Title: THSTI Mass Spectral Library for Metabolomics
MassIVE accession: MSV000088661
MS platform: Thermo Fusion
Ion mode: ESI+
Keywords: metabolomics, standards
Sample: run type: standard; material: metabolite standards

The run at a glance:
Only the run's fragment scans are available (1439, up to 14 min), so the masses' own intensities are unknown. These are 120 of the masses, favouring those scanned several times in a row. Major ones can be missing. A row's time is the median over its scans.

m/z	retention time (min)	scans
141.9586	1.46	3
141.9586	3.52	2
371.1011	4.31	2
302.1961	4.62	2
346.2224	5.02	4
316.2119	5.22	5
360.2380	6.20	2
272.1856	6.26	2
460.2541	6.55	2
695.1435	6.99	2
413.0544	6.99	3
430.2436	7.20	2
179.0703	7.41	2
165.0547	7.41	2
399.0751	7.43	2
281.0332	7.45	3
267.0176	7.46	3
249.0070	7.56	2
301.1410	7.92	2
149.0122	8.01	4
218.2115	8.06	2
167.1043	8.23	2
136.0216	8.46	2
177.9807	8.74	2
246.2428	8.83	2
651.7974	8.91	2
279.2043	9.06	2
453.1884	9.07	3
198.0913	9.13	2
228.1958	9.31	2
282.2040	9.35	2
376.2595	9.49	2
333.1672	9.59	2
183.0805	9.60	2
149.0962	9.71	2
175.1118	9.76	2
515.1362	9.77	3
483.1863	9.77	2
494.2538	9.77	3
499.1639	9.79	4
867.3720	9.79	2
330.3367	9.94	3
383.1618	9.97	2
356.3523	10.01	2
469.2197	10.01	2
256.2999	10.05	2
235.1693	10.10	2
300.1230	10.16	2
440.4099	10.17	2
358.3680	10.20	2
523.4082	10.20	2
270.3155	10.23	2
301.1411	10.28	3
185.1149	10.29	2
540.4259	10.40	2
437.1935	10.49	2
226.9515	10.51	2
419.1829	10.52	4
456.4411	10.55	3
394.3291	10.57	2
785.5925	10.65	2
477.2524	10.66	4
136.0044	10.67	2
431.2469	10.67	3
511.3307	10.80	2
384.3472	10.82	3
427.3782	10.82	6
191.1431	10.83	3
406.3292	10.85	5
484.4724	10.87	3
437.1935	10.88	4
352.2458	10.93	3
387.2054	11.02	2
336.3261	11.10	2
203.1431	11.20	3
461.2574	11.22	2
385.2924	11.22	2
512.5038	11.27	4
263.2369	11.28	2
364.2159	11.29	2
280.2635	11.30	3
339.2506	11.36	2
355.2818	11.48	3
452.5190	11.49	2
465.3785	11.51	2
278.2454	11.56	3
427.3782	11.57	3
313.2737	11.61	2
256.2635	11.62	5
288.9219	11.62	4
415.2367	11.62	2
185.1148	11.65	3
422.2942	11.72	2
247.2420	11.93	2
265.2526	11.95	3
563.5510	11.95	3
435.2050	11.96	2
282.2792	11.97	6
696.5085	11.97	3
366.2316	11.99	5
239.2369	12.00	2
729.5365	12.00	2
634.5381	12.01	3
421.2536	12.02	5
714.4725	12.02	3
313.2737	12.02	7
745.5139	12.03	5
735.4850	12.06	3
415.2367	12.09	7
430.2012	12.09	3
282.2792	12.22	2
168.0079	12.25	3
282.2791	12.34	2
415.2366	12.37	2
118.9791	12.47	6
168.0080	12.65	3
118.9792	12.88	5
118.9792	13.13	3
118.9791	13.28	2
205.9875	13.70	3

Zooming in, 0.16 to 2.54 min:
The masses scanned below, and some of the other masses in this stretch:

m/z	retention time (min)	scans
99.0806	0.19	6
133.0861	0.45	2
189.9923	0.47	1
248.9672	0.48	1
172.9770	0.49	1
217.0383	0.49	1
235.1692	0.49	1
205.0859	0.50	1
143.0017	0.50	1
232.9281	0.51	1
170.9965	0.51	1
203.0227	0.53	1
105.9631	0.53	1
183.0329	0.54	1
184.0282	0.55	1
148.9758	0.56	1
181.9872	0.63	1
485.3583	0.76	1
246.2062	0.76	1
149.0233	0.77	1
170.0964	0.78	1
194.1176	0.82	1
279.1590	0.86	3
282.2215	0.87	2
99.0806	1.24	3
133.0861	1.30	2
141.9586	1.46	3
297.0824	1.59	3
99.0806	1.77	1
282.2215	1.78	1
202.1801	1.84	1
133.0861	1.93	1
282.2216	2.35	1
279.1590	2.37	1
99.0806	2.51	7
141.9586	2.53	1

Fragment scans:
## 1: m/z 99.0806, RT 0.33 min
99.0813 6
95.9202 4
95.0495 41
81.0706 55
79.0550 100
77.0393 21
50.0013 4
Ion C6H11O+, likely [M+H]+ of C6H10O; structure open.

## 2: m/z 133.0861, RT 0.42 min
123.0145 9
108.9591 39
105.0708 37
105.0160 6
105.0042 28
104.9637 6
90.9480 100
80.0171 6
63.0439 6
Ion C6H13O3+, likely [M+H]+ of C6H12O3; structure open. Much of the strong signal is not assigned to this ion.

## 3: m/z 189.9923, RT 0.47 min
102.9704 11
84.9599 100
Likely inorganic or metal-containing ion. This scan alone may not settle the call. Confidence 0.78.

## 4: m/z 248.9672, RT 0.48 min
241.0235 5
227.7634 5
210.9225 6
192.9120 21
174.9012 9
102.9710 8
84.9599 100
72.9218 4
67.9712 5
Likely inorganic or metal-containing ion. Confidence 0.80.

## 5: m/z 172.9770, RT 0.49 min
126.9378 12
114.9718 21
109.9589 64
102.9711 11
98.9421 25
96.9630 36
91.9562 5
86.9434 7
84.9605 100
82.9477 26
Likely inorganic or metal-containing ion. Confidence 0.80.

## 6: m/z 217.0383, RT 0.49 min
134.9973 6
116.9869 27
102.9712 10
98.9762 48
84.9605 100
Likely inorganic or metal-containing ion. Confidence 0.80.

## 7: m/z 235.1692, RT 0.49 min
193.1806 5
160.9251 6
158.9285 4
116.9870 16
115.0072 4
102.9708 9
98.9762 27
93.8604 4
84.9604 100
Likely inorganic or metal-containing ion. Confidence 0.80.

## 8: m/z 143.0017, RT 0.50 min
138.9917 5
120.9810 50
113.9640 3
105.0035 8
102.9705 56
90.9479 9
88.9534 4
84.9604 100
Likely inorganic or metal-containing ion. Confidence 0.80.

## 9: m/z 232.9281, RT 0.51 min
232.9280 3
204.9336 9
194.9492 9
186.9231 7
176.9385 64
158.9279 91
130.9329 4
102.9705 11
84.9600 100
Likely inorganic or metal-containing ion. Confidence 0.80.

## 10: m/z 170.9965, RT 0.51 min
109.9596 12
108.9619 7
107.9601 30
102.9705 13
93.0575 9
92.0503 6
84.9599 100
Likely inorganic or metal-containing ion. Confidence 0.80.

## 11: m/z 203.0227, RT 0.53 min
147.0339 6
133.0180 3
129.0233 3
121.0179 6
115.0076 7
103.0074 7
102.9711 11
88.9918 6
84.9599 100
Likely calcium adduct ion: CaC6H11O5+. Confidence 0.84.

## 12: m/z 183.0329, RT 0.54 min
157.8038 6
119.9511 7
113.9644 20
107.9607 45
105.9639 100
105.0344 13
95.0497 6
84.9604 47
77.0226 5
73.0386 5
Likely inorganic or metal-containing ion. Confidence 0.80.

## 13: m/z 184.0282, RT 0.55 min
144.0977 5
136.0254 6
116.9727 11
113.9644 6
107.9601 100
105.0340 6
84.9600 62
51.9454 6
Likely inorganic or metal-containing ion. Confidence 0.80.

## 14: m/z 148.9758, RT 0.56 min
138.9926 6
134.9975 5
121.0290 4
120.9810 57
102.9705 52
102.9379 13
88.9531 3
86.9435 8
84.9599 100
Likely inorganic or metal-containing ion. Confidence 0.80.

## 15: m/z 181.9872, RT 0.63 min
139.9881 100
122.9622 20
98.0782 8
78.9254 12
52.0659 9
Likely inorganic or metal-containing ion. Confidence 0.65.

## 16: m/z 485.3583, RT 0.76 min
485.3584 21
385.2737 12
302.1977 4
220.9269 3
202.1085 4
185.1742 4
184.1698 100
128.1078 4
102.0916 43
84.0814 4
[M+H]+ of C26H48N2O6; a weak lead is CC1(C)CC(OC(=O)CCC(=O)OC2CC(C)(C)N(CCO)C(C)(C)C2)CC(C)(C)N1CCO or something close to it. Confidence 0.52. Class: Piperidines.
Structure candidates for C26H48N2O6 [M+H]+, most likely first: CC1(C)CC(OC(=O)CCC(=O)OC2CC(C)(C)N(CCO)C(C)(C)C2)CC(C)(C)N1CCO (0.36); CCON1C(C)(C)CC(OC(=O)CCC(=O)OC2CC(C)(C)N(OCC)C(C)(C)C2)CC1(C)C (0.05); other (0.59)
Peak assignments: 102.0916 C5H12NO+; 128.1078 C7H14NO+; 184.1698 C11H22NO+; 202.1085 C9H16NO4+; 302.1977 C15H28NO5+; 385.2737 C25H37O3+; 485.3584 C26H49N2O6+ precursor

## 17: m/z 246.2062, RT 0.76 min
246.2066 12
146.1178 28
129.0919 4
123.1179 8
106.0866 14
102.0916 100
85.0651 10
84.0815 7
Ion C13H28NO3+, likely [M+H]+ of C13H27NO3; structure open. Confidence 0.97.
Structure candidates for C13H27NO3 [M+H]+, most likely first: CC1(C)CC(O)CC(C)(C)N1CCOCCO (in silico) (0.18); CC1(C)CC(OCCO)CC(C)(C)N1CCO (0.05); CC(C)(O)CON1C(C)(C)CC(O)CC1(C)C (0.03); other (0.74)
Peak assignments: 84.0815 C5H10N+; 85.0651 C5H9O+; 102.0916 C5H12NO+; 106.0866 C4H12NO2+; 123.1179 C9H15+; 146.1178 C7H16NO2+; 246.2066 C13H28NO3+ precursor

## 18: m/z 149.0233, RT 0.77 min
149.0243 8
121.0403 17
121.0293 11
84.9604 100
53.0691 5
Tentative composition C8H5O3+. This scan alone may not settle the call. Much of the strong signal is not assigned to this ion.

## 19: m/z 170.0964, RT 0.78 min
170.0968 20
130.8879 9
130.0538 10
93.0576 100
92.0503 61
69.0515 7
The ion is C12H12N+. Confidence 1.00. Class: Benzene and substituted derivatives.
Peak assignments: 92.0503 C6H6N+; 93.0576 C6H7N+•; 170.0968 C12H12N+ precursor

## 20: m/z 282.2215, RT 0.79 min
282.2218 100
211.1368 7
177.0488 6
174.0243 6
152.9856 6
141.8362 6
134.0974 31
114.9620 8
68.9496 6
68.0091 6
Ion C20H28N+, likely [M+H]+ of C20H27N; structure open.

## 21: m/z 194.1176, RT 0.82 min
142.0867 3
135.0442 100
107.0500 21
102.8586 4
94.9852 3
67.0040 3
The ion is C11H16NO2+. Confidence 0.99.
Peak assignments: 107.0500 C7H7O+; 135.0442 C8H7O2+

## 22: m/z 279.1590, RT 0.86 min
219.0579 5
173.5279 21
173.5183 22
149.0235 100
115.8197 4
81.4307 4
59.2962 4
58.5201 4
Ion C16H23O4+, likely [M+H]+ of C16H22O4; structure open. Confidence 0.79. Class: Benzene and substituted derivatives. This scan alone may not settle the call.
Peak assignments: 149.0235 C8H5O3+

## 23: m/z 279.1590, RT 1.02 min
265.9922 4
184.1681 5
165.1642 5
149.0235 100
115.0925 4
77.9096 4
Ion C16H23O4+, likely [M+H]+ of C16H22O4; structure open. Confidence 0.96. Class: Benzene and substituted derivatives.
Structure candidates for C16H22O4 [M+H]+, most likely first: Dibutyl phthalate, CCCCOC(=O)c1ccccc1C(=O)OCCCC (0.27); Octyl hydrogen phthalate, CCCCCCCCOC(=O)c1ccccc1C(=O)O (0.06); Diisobutyl phthalate, CC(C)COC(=O)c1ccccc1C(=O)OCC(C)C (0.05); other (0.62)
Peak assignments: 149.0235 C8H5O3+; 165.1642 C12H21+

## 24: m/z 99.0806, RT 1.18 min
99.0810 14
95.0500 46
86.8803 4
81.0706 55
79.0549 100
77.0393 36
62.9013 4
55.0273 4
Ion C6H11O+, likely [M+H]+ of C6H10O; structure open.

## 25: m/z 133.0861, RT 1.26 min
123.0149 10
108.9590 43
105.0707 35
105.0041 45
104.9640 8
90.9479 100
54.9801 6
Ion C6H13O3+, likely [M+H]+ of C6H12O3; structure open. Much of the strong signal is not assigned to this ion.

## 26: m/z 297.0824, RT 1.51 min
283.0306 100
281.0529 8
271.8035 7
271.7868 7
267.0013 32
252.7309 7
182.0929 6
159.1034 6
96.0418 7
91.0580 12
Likely iron adduct ion: FeC10H25O4S+. Confidence 0.68.

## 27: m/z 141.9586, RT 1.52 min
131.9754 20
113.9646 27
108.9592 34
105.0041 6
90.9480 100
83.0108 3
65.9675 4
Likely inorganic or metal-containing ion. Confidence 0.80.

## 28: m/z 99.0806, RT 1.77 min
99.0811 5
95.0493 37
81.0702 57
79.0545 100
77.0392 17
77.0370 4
Ion C6H11O+, likely [M+H]+ of C6H10O; structure open.

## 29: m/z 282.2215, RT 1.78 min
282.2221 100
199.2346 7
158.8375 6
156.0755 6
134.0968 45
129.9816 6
Ion C20H28N+, likely [M+H]+ of C20H27N; structure open. Confidence 0.90. Class: Benzene and substituted derivatives.
Peak assignments: 134.0968 C9H12N+; 282.2221 C20H28N+ precursor

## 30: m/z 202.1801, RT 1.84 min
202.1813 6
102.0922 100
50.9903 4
The ion is C11H24NO2+. Confidence 0.99.
Peak assignments: 102.0922 C5H12NO+; 202.1813 C11H24NO2+ precursor

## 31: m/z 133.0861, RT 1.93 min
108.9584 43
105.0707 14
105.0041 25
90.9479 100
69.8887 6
Ion C6H13O3+, likely [M+H]+ of C6H12O3; structure open. Much of the strong signal is not assigned to this ion.

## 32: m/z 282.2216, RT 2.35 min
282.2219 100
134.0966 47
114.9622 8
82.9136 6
Ion C20H28N+, likely [M+H]+ of C20H27N; structure open. Confidence 0.89.
Peak assignments: 134.0966 C9H12N+; 282.2219 C20H28N+ precursor

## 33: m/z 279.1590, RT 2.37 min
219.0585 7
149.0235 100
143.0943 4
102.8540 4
Ion C16H23O4+, likely [M+H]+ of C16H22O4; structure open. Confidence 0.84. Class: Benzene and substituted derivatives.
Structure candidates for C16H22O4 [M+H]+, most likely first: Dibutyl phthalate, CCCCOC(=O)c1ccccc1C(=O)OCCCC (0.30); Diisobutyl phthalate, CC(C)COC(=O)c1ccccc1C(=O)OCC(C)C (0.05); Octyl hydrogen phthalate, CCCCCCCCOC(=O)c1ccccc1C(=O)O (0.05); other (0.60)
Peak assignments: 149.0235 C8H5O3+

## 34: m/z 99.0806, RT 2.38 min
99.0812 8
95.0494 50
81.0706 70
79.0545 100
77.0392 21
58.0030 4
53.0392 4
Ion C6H11O+, likely [M+H]+ of C6H10O; structure open.

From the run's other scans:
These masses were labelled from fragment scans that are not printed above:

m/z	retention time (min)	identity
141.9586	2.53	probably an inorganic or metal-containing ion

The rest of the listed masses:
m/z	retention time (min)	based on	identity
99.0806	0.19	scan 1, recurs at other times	probably C6H10O [M+H]+ (perhaps background, or a peak's tail)
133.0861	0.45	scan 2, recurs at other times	probably C6H12O3 [M+H]+ (the spectrum may be mixed) (perhaps background, or a peak's tail)
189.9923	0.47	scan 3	probably an inorganic or metal-containing ion
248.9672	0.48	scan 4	probably an inorganic or metal-containing ion
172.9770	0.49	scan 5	probably an inorganic or metal-containing ion
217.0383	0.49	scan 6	probably an inorganic or metal-containing ion
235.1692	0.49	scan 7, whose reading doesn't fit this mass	not assigned
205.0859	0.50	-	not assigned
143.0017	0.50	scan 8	probably an inorganic or metal-containing ion
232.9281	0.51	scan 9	probably an inorganic or metal-containing ion
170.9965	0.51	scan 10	probably an inorganic or metal-containing ion
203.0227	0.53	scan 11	probably a calcium adduct ion
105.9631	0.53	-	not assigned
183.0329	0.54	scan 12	probably an inorganic or metal-containing ion
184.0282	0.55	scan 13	probably an inorganic or metal-containing ion
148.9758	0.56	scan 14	probably an inorganic or metal-containing ion
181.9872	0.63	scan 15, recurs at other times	probably an inorganic or metal-containing ion (perhaps background, or a peak's tail)
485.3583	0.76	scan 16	tentatively CC1(C)CC(OC(=O)CCC(=O)OC2CC(C)(C)N(CCO)C(C)(C)C2)CC(C)(C)N1CCO or an isomer, C26H48N2O6 [M+H]+, usually a lab contaminant
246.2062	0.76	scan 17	probably C13H27NO3 [M+H]+
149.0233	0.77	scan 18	tentatively C8H5O3+ (the spectrum may be mixed)
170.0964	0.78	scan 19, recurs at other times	C12H12N+ (perhaps background, or a peak's tail)
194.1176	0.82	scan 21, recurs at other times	C11H16NO2+ (perhaps background, or a peak's tail)
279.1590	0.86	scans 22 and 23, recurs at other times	probably C16H22O4 [M+H]+ (perhaps background, or a peak's tail)
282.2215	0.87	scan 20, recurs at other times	probably C20H27N [M+H]+ (perhaps background, or a peak's tail)
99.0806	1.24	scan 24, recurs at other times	probably C6H10O [M+H]+ (perhaps background, or a peak's tail)
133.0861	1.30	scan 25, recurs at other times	probably C6H12O3 [M+H]+ (the spectrum may be mixed) (perhaps background, or a peak's tail)
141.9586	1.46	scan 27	probably an inorganic or metal-containing ion
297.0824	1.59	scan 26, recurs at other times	probably an iron adduct ion (perhaps background, or a peak's tail)
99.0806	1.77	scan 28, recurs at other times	probably C6H10O [M+H]+ (perhaps background, or a peak's tail)
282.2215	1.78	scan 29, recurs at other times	probably C20H27N [M+H]+ (perhaps background, or a peak's tail)
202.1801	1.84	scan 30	C11H24NO2+
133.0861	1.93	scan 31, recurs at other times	probably C6H12O3 [M+H]+ (the spectrum may be mixed) (perhaps background, or a peak's tail)
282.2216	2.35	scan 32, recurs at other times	probably C20H27N [M+H]+ (perhaps background, or a peak's tail)
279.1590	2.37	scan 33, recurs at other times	probably C16H22O4 [M+H]+ (perhaps background, or a peak's tail)
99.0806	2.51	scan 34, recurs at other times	probably C6H10O [M+H]+ (perhaps background, or a peak's tail)